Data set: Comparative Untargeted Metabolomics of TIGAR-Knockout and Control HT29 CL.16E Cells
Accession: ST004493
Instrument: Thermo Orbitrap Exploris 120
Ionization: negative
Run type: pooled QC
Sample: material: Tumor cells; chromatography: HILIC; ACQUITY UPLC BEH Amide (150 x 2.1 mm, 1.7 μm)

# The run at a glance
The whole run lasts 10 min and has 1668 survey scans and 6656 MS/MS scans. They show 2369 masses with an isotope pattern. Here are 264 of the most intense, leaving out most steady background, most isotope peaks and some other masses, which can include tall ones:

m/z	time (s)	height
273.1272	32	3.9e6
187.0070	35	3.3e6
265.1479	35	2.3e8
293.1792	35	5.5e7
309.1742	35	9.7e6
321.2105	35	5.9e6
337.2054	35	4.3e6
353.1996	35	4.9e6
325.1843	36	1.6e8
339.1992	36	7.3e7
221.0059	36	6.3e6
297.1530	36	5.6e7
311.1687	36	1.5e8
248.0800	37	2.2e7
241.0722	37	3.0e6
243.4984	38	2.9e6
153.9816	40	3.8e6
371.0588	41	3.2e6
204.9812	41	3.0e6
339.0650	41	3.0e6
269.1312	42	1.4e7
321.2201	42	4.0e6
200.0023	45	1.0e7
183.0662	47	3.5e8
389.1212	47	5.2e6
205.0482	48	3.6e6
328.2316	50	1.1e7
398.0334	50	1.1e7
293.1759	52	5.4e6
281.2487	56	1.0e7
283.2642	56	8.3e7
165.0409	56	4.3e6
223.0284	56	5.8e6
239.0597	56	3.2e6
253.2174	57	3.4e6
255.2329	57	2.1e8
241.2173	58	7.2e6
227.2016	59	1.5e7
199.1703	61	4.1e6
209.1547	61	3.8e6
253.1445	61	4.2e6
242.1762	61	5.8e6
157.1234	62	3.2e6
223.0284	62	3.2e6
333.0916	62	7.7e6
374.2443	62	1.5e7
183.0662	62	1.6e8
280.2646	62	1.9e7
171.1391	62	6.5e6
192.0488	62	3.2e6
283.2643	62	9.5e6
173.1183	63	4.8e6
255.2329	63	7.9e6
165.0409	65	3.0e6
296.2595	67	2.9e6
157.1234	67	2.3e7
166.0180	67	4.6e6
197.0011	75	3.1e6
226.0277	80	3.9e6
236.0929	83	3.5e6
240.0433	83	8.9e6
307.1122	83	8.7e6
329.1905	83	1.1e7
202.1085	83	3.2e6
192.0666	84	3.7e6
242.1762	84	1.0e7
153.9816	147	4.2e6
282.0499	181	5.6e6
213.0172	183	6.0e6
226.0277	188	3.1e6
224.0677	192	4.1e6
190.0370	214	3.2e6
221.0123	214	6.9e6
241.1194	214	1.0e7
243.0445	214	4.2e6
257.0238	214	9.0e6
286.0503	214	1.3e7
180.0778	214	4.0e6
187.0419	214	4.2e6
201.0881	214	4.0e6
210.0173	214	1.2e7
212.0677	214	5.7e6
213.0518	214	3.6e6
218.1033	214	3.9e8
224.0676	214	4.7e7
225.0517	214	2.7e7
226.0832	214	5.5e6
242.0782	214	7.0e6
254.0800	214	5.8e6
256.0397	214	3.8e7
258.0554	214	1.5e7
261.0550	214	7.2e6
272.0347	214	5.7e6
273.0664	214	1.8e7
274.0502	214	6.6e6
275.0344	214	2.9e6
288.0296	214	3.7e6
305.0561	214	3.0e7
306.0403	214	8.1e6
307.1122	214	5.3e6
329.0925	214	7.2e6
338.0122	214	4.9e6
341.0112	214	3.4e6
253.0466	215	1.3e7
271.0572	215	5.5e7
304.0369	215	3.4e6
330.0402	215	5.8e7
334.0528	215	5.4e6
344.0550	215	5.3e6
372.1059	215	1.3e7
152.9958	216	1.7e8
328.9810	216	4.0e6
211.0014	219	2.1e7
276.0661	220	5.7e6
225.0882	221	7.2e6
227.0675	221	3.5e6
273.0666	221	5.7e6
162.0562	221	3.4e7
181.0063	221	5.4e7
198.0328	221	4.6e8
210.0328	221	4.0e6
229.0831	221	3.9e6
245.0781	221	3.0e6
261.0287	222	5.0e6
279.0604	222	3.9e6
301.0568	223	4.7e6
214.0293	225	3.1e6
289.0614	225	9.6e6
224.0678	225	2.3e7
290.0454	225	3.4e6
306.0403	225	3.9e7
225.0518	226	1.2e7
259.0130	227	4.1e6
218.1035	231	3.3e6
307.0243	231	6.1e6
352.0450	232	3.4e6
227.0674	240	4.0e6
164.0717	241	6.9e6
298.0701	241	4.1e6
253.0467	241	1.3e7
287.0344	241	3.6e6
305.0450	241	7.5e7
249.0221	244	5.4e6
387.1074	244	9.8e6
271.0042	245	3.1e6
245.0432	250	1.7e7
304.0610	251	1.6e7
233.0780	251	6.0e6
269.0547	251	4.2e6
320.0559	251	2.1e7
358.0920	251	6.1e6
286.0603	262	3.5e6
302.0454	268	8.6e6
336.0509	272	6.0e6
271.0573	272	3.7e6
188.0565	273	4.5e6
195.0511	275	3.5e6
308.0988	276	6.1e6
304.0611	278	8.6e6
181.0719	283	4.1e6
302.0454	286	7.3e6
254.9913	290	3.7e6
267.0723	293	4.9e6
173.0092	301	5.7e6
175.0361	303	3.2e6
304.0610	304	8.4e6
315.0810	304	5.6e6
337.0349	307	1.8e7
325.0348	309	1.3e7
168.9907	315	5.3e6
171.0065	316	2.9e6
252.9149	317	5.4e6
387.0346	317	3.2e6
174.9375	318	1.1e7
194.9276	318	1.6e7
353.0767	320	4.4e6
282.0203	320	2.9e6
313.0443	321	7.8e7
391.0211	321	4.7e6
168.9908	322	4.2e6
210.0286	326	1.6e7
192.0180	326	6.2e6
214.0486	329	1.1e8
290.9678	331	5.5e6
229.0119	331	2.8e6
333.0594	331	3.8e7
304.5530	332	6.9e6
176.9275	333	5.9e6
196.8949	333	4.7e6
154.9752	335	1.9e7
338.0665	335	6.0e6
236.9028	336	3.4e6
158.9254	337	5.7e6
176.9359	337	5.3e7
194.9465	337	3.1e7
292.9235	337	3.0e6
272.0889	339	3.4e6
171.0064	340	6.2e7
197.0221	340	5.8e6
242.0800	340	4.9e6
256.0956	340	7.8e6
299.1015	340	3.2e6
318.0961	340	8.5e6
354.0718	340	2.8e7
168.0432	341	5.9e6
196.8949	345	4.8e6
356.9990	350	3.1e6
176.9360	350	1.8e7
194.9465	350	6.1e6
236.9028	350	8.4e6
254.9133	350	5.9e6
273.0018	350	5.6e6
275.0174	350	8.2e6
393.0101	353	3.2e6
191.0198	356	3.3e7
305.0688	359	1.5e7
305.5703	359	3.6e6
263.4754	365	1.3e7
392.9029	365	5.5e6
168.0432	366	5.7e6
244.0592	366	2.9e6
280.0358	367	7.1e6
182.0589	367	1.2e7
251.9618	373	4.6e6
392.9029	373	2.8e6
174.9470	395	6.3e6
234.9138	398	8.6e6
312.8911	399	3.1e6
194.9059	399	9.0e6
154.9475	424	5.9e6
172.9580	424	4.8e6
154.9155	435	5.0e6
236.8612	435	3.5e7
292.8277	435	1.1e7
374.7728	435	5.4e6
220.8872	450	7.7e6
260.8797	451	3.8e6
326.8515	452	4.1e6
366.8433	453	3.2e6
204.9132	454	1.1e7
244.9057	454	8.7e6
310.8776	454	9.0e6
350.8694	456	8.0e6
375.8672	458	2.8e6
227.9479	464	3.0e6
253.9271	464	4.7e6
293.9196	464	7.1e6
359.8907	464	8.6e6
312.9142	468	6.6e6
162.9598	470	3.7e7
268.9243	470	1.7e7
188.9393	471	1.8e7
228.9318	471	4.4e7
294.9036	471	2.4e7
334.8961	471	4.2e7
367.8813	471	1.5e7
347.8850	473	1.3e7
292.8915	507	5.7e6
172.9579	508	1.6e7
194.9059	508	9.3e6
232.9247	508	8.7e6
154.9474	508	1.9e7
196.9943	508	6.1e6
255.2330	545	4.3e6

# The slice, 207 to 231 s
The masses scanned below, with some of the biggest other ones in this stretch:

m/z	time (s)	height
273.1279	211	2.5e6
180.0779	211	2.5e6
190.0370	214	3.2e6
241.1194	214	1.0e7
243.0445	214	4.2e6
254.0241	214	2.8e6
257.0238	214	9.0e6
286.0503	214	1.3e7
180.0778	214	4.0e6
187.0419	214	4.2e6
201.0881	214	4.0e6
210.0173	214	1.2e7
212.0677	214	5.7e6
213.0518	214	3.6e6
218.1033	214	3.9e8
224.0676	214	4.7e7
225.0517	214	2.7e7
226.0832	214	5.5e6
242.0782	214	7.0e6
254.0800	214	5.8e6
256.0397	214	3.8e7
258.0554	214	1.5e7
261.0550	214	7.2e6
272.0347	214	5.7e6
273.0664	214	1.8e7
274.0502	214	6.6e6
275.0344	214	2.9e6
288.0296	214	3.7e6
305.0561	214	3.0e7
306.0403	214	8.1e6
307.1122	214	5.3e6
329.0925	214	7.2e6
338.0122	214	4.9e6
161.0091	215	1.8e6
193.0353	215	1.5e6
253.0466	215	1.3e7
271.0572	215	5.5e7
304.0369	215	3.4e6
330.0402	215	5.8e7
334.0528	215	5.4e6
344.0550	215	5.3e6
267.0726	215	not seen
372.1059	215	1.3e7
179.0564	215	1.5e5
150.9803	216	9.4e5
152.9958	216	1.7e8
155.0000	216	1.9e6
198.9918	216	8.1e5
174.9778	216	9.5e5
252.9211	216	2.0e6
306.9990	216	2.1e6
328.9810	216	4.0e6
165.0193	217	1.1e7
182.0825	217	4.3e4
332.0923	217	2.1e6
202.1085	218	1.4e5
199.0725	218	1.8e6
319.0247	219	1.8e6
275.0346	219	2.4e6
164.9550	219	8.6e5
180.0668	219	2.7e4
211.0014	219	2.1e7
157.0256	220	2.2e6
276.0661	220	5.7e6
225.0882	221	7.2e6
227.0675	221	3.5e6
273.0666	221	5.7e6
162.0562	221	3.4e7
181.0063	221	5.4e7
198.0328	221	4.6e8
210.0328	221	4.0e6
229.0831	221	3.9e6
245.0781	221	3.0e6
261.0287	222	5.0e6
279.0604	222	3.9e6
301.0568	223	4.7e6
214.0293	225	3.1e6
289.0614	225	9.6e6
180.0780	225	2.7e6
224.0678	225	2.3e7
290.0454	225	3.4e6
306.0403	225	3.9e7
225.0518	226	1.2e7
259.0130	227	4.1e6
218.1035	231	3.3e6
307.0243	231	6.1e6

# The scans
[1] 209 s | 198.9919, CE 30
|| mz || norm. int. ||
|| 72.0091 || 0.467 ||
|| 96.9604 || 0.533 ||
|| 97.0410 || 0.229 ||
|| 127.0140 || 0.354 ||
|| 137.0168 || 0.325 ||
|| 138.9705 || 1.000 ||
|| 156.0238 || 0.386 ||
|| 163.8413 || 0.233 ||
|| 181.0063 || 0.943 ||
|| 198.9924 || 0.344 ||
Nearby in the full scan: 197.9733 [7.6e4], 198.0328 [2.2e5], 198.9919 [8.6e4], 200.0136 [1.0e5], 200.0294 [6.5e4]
Ion formula probably C4H7O7S-. Some main peaks are unassigned, so the spectrum may be mixed. The spectrum may be mixed.

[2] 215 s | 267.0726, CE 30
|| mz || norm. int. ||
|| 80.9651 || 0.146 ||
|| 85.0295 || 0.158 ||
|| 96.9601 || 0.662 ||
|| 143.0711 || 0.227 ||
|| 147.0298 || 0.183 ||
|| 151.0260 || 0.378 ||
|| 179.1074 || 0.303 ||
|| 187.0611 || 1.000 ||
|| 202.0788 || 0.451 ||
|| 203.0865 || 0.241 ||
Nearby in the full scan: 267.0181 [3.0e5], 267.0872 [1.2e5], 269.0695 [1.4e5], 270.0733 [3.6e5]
Low-mass fragments fit 147.0298 C5H7O5-, 85.0295 C4H5O2-.

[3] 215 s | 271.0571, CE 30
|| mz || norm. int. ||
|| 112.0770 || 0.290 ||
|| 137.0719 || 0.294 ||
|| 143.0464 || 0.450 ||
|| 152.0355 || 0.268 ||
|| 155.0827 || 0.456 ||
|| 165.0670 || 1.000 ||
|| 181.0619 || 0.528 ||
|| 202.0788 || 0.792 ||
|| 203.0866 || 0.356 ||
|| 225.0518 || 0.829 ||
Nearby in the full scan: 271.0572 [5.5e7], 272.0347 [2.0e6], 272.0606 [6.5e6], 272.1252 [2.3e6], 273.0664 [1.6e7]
Composition C10H11N2O7-; not identified further. (p = 0.94). Class: Carboxylic acids and derivatives.
Fragment ions:
  m/z 137.0719 C7H9N2O- loss of C3H2O6
  m/z 143.0464 C5H7N2O3- loss of C5H4O4
  m/z 152.0355 C7H6NO3- loss of C3H5NO4
  m/z 155.0827 C7H11N2O2- loss of C3O5
  m/z 165.0670 C8H9N2O2- loss of C2H2O5
  m/z 181.0619 C8H9N2O3- loss of C2H2O4
  m/z 225.0518 C9H9N2O5- loss of CH2O2

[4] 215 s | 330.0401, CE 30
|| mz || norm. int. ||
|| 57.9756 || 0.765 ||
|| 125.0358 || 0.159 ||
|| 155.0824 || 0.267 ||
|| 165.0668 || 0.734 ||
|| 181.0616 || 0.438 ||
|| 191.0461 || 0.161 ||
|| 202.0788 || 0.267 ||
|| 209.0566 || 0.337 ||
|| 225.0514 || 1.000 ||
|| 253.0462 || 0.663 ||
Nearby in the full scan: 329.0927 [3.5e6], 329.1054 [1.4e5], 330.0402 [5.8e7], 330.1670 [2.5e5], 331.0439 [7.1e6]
C11H12N3O7S-; most likely C11H13N3O7S as [M-H]-. No structure assigned. (p = 0.92).
Fragment ions:
  m/z 57.9756 CNS-
  m/z 125.0358 C5H5N2O2-
  m/z 165.0668 C8H9N2O2- loss of C3H3NO5S
  m/z 181.0616 C8H9N2O3- loss of C3H3NO4S
  m/z 191.0461 C9H7N2O3- loss of C2H5NO4S
  m/z 209.0566 C9H9N2O4- loss of C2H3NO3S
  m/z 225.0514 C9H9N2O5- loss of C2H3NO2S
  m/z 253.0462 C10H9N2O6- loss of CH3NOS

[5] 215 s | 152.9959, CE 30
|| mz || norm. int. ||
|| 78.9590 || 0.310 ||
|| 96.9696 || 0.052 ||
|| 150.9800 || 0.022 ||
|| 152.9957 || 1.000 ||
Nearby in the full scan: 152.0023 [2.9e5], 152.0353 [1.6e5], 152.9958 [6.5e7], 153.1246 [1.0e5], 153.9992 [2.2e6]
Likely inorganic or metal-containing ion. (p = 0.80)

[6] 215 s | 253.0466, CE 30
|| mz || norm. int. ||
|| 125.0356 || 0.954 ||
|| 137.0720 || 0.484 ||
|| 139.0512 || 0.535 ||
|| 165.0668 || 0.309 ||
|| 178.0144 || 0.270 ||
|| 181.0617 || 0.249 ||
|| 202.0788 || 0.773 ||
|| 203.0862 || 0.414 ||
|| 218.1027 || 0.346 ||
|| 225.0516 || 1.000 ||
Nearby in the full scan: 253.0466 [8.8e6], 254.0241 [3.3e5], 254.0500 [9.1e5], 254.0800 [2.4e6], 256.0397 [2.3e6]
Comes out with scan 4, whose fragments include this mass, so it may be a piece formed before the scan. Without that clue: C10H9N2O6-; most likely C10H10N2O6 as [M-H]-. No structure assigned. (p = 0.97). Class: Carboxylic acids and derivatives.
Fragment ions:
  m/z 125.0356 C5H5N2O2- loss of C5H4O4
  m/z 137.0720 C7H9N2O- loss of C3O5
  m/z 139.0512 C6H7N2O2- loss of C4H2O4
  m/z 165.0668 C8H9N2O2- loss of C2O4
  m/z 181.0617 C8H9N2O3- loss of C2O3
  m/z 225.0516 C9H9N2O5- loss of CO

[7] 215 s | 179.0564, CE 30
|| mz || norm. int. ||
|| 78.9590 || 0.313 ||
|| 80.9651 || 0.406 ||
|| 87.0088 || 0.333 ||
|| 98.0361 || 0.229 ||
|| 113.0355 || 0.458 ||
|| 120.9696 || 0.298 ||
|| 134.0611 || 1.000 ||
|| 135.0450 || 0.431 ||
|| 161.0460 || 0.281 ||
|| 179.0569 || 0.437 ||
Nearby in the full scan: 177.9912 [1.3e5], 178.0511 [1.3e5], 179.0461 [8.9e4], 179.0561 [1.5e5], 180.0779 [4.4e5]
C6H11O6-; most likely C6H12O6 as [M-H]-. No structure assigned. Some main peaks are unassigned, so the spectrum may be mixed.

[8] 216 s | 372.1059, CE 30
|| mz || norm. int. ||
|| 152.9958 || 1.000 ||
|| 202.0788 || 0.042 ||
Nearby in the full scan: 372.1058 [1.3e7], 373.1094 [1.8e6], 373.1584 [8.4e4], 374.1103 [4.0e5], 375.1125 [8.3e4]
Tentative formulas, best first: C12H23NO10P-, score 0.59. If right, neutral C12H24NO10P, [M-H]-.

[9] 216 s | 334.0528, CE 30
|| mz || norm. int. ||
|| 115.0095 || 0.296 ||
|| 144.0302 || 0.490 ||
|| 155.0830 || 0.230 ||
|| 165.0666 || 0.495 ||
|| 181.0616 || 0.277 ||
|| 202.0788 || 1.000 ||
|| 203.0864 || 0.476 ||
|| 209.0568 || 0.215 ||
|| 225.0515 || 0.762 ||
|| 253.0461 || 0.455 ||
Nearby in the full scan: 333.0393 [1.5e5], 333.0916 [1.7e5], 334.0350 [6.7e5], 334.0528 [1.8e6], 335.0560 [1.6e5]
Appears at about the same time as scan 3, and together they fit one molecule, C10H12N2O7, as [M-H]- there and [M+NO3]- here. Going by this scan only: Low-mass fragments fit 144.0302 C5H6NO4-.

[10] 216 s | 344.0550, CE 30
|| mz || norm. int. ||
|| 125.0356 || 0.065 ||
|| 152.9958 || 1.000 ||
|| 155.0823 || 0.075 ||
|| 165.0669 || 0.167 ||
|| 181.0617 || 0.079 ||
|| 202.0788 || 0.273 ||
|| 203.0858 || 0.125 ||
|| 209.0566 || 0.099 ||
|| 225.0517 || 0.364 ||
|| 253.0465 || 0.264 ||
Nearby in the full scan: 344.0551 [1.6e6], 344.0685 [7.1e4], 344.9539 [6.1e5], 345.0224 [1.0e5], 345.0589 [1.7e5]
Low-mass fragments fit 155.0823 C7H11N2O2-, 125.0356 C5H5N2O2-.

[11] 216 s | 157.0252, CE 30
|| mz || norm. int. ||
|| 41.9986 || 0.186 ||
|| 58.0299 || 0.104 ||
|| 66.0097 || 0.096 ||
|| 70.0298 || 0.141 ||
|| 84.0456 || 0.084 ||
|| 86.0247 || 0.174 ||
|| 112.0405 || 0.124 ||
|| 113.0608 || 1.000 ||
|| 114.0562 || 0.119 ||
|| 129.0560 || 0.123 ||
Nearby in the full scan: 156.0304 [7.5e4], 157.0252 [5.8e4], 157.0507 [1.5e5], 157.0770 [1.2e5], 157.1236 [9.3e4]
Ion formula probably C5H5N2O4-. The spectrum may be mixed.

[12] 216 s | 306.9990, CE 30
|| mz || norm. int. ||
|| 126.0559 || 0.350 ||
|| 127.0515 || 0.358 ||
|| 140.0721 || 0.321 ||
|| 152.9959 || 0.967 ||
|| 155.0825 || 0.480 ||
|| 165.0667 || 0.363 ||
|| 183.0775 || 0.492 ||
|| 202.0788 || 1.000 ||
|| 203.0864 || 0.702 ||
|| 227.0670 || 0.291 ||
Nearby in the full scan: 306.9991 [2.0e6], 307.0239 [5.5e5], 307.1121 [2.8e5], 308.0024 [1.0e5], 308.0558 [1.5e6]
Possibly a dimer of the ion at 152.9959. Low-mass fragments fit 127.0515 C5H7N2O2-, 126.0559 C6H8NO2-.

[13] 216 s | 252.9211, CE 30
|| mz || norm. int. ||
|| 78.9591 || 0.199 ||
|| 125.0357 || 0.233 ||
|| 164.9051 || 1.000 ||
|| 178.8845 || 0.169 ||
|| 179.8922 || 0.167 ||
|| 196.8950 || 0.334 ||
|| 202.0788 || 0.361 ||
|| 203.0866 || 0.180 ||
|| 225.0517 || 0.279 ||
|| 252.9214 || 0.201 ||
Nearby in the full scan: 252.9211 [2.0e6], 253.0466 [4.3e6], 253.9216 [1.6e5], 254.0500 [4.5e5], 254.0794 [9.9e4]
Not annotated. The spectrum may be mixed.

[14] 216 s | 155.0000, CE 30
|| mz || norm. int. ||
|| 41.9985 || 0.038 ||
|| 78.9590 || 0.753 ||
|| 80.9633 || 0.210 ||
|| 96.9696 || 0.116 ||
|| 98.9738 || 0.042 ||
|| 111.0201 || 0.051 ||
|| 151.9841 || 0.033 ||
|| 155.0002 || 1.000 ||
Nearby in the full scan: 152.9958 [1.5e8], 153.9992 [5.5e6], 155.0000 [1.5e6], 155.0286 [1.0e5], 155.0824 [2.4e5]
Likely inorganic or metal-containing ion. (p = 0.80)

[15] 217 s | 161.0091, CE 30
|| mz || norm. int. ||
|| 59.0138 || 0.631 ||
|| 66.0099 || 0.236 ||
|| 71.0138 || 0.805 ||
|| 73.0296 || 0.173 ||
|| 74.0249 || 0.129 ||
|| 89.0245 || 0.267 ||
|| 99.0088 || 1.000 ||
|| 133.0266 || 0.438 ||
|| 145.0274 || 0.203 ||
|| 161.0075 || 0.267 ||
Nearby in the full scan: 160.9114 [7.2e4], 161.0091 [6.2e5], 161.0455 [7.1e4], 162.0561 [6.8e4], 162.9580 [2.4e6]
C5H5O6-; most likely C5H6O6 as [M-H]-. No structure assigned. (p = 0.90).
Fragment ions:
  m/z 59.0138 C2H3O2- loss of C3H2O4
  m/z 71.0138 C3H3O2- loss of C2H2O4
  m/z 73.0296 C3H5O2- loss of C2O4
  m/z 89.0245 C3H5O3- loss of C2O3
  m/z 99.0088 C4H3O3- loss of CH2O3
  m/z 161.0075 C5H5O6- precursor
Possible structures for C5H6O6 [M-H]- (probability):
  2,2,4,5-tetrahydroxycyclopentane-1,3-dione, O=C1C(O)C(O)C(=O)C1(O)O 0.12
  2-Hydroxy-4-oxopentanedioic acid, O=C(O)C(=O)CC(O)C(=O)O 0.10
  3,4,5-trihydroxyoxane-2,6-dione, O=C1OC(=O)C(O)C(O)C1O 0.08
  none of these 0.70

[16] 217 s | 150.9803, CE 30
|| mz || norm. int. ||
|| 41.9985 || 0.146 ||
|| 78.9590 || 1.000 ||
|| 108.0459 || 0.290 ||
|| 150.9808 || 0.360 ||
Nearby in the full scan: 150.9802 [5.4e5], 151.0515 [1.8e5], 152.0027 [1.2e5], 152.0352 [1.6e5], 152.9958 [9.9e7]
C3H4O5P-; most likely C3H5O5P as [M-H]-. No structure assigned. (p = 0.78).
Fragment ions:
  m/z 78.9590 O3P- loss of C3H4O2
  m/z 150.9808 C3H4O5P- precursor
Possible structures for C3H5O5P [M-H]- (probability):
  2-oxabicyclo[1.1.0]butan-4-yl dihydrogen phosphate, O=P(O)(O)OC1C2OC21 0.15
  none of these 0.85

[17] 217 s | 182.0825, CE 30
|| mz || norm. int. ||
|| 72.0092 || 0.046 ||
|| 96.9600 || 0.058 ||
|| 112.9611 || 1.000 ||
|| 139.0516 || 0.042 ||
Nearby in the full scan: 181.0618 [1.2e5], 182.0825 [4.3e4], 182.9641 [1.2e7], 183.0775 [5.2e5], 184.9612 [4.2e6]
Ion formula probably C9H12NO3-. This ion alone may not settle the call. Some main peaks are unassigned, so the spectrum may be mixed. The spectrum may be mixed.

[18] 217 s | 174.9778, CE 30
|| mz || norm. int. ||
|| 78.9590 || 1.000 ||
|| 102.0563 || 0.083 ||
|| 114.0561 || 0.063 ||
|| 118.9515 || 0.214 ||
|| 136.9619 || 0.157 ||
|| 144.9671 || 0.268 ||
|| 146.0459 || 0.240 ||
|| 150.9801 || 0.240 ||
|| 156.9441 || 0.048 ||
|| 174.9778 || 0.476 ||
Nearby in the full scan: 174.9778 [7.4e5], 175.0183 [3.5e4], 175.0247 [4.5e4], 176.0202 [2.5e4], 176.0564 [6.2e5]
Mass differences fit CH2O to 144.9671.

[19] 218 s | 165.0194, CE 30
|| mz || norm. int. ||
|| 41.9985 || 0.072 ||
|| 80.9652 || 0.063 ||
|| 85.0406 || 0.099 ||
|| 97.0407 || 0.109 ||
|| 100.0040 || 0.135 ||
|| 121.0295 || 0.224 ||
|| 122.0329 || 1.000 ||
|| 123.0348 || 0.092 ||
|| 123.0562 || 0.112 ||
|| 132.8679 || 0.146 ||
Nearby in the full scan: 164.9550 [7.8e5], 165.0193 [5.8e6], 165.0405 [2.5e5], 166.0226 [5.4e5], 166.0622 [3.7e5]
C8H5O4-; most likely C8H6O4 as [M-H]-. No structure assigned. Some main peaks are unassigned, so the spectrum may be mixed.

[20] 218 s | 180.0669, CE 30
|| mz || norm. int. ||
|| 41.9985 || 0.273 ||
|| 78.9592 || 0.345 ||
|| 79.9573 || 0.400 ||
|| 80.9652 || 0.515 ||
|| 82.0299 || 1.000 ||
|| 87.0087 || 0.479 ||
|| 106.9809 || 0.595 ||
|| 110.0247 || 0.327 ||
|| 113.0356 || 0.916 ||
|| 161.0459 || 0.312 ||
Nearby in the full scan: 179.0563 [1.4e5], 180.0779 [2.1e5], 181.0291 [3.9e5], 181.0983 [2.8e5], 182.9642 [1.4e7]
Ion formula probably C9H10NO3-. This ion alone may not settle the call. The spectrum may be mixed.

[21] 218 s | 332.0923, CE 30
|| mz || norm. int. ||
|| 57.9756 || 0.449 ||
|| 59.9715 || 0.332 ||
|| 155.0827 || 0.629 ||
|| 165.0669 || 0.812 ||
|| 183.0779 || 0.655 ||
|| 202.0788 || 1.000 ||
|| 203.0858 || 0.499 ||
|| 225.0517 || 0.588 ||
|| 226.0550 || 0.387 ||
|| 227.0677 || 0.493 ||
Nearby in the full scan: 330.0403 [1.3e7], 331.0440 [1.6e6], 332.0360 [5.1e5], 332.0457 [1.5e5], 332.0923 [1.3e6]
Low-mass fragments fit 155.0827 C7H11N2O2-.

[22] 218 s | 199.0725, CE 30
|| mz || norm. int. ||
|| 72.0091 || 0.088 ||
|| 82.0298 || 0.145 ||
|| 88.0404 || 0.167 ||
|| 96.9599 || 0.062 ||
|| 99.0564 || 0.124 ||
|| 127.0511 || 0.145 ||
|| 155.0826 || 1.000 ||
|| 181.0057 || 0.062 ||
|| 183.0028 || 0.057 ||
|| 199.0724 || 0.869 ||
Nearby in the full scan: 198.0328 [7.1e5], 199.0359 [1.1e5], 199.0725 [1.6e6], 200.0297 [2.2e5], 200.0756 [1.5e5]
Likely 2-[[(2S)-5-oxopyrrolidine-2-carbonyl]amino]propanoic acid, CC(NC(=O)C1CCC(=O)N1)C(=O)O or a close isomer (C8H12N2O4, [M-H]-). (p = 0.70). Class: Carboxylic acids and derivatives.
Fragment ions:
  m/z 72.0091 C2H2NO2- loss of C6H9NO2
  m/z 82.0298 C4H4NO- loss of C4H7NO3
  m/z 88.0404 C3H6NO2- loss of C5H5NO2
  m/z 99.0564 C4H7N2O- loss of C4H4O3
  m/z 127.0511 C5H7N2O2- loss of C3H4O2
  m/z 155.0826 C7H11N2O2- loss of CO2
  m/z 199.0724 C8H11N2O4- precursor

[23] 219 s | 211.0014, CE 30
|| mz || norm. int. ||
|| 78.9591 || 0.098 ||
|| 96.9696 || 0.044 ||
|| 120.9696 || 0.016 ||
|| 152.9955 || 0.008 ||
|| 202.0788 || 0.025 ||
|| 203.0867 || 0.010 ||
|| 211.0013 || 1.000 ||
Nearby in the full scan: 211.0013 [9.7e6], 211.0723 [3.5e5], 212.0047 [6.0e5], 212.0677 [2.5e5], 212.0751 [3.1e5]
C5H8O7P-; most likely C5H9O7P as [M-H]-. No structure assigned. (p = 0.97).
Fragment ions:
  m/z 78.9591 O3P- loss of C5H8O4
  m/z 96.9696 H2O4P- loss of C5H6O3
  m/z 120.9696 C2H2O4P- loss of C3H6O3
  m/z 152.9955 C3H6O5P- loss of C2H2O2
  m/z 211.0013 C5H8O7P- precursor
Possible structures for C5H9O7P [M-H]- (probability):
  O=P1(O)OC2OCC(O)C(O)C2O1 0.23
  O=P1(O)OC2OC(CO)C(O)C2O1 0.16
  none of these 0.61

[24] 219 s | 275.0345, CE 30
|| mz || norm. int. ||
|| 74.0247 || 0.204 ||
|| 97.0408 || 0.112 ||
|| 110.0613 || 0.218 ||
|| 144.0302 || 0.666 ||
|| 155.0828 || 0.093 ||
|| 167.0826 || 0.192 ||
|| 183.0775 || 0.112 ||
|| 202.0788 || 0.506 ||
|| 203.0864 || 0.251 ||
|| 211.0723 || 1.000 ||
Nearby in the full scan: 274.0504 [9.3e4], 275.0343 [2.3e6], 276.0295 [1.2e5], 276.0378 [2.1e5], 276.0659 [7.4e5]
Ion formula probably C9H11N2O6S-. (p = 0.75).
Fragment ions:
  m/z 74.0247 C2H4NO2-
  m/z 97.0408 C4H5N2O- loss of C5H6O5S
  m/z 110.0613 C6H8NO- loss of C3H3NO5S
  m/z 144.0302 C5H6NO4- loss of C4H5NO2S
  m/z 155.0828 C7H11N2O2- loss of C2O4S
  m/z 167.0826 C8H11N2O2- loss of CO4S
  m/z 183.0775 C8H11N2O3- loss of CO3S
  m/z 211.0723 C9H11N2O4- loss of O2S

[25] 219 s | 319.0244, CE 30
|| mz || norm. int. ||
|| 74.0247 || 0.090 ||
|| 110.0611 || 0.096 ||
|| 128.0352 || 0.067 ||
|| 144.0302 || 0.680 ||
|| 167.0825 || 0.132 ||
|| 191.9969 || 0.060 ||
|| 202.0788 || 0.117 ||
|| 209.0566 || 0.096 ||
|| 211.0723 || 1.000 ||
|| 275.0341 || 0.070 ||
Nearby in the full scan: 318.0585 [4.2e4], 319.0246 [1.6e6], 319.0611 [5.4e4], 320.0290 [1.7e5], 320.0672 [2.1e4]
Tentative formulas, best first: C10H11N2O8S-, score 0.66. If right, neutral C10H12N2O8S, [M-H]-. Assuming C10H11N2O8S-: peaks explained: 275.0341 C9H11N2O6S-, 211.0723 C9H11N2O4-, 209.0566 C9H9N2O4-, 191.9969 C5H6NO5S-, 167.0825 C8H11N2O2-, 144.0302 C5H6NO4-, 128.0352 C5H6NO3-, 110.0611 C6H8NO-, 74.0247 C2H4NO2-.

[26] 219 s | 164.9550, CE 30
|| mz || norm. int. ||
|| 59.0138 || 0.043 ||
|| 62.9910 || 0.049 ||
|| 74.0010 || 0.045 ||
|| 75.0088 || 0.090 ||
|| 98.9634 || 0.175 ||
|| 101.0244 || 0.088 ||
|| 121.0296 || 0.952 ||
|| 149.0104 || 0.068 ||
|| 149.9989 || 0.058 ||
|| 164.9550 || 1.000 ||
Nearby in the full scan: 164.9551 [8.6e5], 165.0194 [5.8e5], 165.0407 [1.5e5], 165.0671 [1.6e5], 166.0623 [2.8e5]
Unassigned. The spectrum may be mixed.

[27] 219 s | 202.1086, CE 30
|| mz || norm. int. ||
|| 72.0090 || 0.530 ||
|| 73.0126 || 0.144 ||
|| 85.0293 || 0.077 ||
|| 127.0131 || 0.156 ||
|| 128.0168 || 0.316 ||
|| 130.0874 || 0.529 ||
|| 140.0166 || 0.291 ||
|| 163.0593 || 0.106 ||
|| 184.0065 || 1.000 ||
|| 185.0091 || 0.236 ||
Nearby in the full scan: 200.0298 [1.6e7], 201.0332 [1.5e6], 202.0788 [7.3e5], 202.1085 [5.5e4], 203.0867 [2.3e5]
Composition C9H16NO4-; not identified further. The spectrum may be mixed.

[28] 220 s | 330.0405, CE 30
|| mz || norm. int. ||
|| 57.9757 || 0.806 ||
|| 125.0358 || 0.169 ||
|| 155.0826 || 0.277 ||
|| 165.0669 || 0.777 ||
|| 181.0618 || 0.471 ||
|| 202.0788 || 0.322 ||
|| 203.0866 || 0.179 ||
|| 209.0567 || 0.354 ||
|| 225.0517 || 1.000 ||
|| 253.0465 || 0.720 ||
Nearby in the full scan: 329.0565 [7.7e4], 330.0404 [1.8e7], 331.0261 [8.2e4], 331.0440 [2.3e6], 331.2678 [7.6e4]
C11H12N3O7S-; most likely C11H13N3O7S as [M-H]-. No structure assigned. (p = 0.92).
Fragment ions:
  m/z 57.9757 CNS-
  m/z 125.0358 C5H5N2O2-
  m/z 165.0669 C8H9N2O2- loss of C3H3NO5S
  m/z 181.0618 C8H9N2O3- loss of C3H3NO4S
  m/z 209.0567 C9H9N2O4- loss of C2H3NO3S
  m/z 225.0517 C9H9N2O5- loss of C2H3NO2S
  m/z 253.0465 C10H9N2O6- loss of CH3NOS

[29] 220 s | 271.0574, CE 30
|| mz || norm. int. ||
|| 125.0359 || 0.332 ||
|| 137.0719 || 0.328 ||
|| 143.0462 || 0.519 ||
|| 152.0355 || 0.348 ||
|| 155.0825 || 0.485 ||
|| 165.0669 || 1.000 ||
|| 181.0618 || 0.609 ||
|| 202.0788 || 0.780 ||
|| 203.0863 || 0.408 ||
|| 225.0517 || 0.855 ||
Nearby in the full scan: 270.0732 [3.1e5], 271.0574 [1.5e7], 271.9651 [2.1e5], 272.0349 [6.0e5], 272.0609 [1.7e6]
Composition C10H11N2O7-; not identified further. (p = 0.94). Class: Carboxylic acids and derivatives.
Fragment ions:
  m/z 125.0359 C5H5N2O2- loss of C5H6O5
  m/z 137.0719 C7H9N2O- loss of C3H2O6
  m/z 143.0462 C5H7N2O3- loss of C5H4O4
  m/z 152.0355 C7H6NO3- loss of C3H5NO4
  m/z 155.0825 C7H11N2O2- loss of C3O5
  m/z 165.0669 C8H9N2O2- loss of C2H2O5
  m/z 181.0618 C8H9N2O3- loss of C2H2O4
  m/z 225.0517 C9H9N2O5- loss of CH2O2

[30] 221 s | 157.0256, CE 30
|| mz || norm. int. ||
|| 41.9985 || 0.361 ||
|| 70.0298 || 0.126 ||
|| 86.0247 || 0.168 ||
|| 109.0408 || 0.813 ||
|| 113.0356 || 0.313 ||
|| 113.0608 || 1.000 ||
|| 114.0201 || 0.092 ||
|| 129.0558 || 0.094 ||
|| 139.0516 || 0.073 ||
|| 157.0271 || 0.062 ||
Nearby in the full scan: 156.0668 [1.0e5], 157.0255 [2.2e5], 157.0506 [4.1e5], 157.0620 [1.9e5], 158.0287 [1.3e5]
Mass differences fit CO2 to 113.0356. Low-mass fragments fit 114.0201 C4H4NO3-, 113.0356 C4H5N2O2-, 109.0408 C5H5N2O-, 86.0247 C3H4NO2-, 70.0298 C3H4NO-. The spectrum may be mixed.

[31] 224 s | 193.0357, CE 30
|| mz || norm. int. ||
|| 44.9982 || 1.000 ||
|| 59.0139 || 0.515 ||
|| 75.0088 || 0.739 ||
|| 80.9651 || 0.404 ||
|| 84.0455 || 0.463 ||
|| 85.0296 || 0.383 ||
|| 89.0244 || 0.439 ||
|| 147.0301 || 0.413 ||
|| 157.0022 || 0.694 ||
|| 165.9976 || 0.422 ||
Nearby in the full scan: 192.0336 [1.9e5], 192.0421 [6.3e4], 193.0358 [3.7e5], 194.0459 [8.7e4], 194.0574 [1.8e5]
Composition C6H9O7-; not identified further.

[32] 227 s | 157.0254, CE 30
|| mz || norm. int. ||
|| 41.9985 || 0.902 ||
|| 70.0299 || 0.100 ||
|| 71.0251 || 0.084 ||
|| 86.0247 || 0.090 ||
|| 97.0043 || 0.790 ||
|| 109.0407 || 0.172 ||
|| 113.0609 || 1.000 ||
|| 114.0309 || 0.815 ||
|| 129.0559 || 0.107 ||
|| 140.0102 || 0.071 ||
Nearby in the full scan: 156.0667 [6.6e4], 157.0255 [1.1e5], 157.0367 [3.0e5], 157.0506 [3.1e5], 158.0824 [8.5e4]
Composition C5H5N2O4-; not identified further. The spectrum may be mixed.

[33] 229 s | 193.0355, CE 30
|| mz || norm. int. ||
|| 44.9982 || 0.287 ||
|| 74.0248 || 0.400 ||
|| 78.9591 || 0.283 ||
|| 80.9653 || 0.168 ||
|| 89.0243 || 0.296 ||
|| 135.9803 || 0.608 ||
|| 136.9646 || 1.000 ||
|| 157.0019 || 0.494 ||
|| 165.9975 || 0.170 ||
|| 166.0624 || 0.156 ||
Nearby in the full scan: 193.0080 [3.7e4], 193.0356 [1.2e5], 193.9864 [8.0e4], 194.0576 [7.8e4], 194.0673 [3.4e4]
Composition C6H9O7-; not identified further. A better scan would help confirm this. Some main peaks are unassigned, so the spectrum may be mixed.

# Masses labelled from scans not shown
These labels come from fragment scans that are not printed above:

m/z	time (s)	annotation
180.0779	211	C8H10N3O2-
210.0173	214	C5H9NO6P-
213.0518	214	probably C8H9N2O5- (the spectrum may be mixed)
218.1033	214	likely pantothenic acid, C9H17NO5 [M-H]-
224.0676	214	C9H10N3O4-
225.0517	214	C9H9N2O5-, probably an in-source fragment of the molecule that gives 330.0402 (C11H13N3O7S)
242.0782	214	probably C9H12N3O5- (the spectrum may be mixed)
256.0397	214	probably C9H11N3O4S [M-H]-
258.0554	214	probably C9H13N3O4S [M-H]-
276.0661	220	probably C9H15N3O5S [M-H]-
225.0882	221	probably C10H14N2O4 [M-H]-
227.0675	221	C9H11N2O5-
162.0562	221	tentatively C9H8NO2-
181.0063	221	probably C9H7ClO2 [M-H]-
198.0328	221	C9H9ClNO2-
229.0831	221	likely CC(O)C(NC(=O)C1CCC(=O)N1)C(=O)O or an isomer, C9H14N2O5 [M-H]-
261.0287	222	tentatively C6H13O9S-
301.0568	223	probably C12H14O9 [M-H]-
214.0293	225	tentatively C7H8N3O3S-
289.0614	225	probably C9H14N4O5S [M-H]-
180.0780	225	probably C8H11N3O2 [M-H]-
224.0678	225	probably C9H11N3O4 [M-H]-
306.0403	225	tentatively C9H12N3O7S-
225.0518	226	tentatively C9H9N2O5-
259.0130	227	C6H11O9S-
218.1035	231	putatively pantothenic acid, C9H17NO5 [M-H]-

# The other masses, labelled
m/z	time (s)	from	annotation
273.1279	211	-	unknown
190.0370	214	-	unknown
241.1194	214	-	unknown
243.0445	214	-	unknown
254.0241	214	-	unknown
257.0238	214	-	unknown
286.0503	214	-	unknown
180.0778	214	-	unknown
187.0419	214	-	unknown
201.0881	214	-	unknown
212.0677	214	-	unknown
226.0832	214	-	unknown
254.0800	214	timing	probably [M+Cl]- of the molecule that gives 218.1033 (likely pantothenic acid)
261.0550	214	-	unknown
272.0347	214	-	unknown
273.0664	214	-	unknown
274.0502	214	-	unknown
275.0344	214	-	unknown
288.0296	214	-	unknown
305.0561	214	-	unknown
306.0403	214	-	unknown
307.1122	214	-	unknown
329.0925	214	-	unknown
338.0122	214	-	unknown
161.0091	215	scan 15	probably C5H6O6 [M-H]-
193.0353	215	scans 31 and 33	probably C6H9O7-
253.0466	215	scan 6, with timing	C10H9N2O6-, probably an in-source fragment of the molecule that gives 330.0402 (C11H13N3O7S)
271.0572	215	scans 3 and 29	C10H11N2O7-, which with 334.0528 fits [M-H]- of C10H12N2O7
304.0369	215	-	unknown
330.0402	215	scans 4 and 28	probably C11H13N3O7S [M-H]-
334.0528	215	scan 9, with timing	probably [M+NO3]- of the molecule that gives 271.0572 (C10H12N2O7)
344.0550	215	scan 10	unknown
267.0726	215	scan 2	unknown
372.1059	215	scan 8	unknown
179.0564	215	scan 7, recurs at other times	probably C6H12O6 [M-H]- (the spectrum may be mixed) (perhaps background, or a peak's tail)
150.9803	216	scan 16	probably C3H5O5P [M-H]-
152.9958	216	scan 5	probably an inorganic or metal-containing ion
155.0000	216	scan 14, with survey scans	probably an isotope peak of 152.9958
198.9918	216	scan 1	tentatively C4H7O7S- (the spectrum may be mixed)
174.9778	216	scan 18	unknown
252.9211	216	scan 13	unknown
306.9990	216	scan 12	unknown
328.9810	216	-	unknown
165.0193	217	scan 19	probably C8H6O4 [M-H]- (the spectrum may be mixed)
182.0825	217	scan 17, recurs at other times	tentatively C9H12NO3- (the spectrum may be mixed) (perhaps background, or a peak's tail)
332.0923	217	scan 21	unknown
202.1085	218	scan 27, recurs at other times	probably C9H16NO4- (the spectrum may be mixed) (perhaps background, or a peak's tail)
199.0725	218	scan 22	likely 2-[[(2S)-5-oxopyrrolidine-2-carbonyl]amino]propanoic acid or an isomer, C8H12N2O4 [M-H]-
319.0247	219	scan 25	unknown
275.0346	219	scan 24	tentatively C9H11N2O6S-
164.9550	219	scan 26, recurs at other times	unknown (perhaps background, or a peak's tail)
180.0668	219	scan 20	tentatively C9H10NO3- (the spectrum may be mixed)
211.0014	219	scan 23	probably C5H9O7P [M-H]-
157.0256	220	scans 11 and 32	tentatively C5H5N2O4- (the spectrum may be mixed)
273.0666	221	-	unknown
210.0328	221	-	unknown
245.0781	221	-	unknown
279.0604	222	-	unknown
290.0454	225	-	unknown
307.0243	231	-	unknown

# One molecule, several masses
- At 214 s, 2 masses probably come from one molecule, likely pantothenic acid (C9H17NO5): 218.1033 [M-H]- and 254.0800 [M+Cl]-.
- At 215 s, 3 masses probably come from one molecule, C11H13N3O7S: 330.0402 [M-H]-, 225.0517 fragment and 253.0466 fragment.
- At 215 s, 2 masses probably come from one molecule, C10H12N2O7: 271.0572 [M-H]- and 334.0528 [M+NO3]-.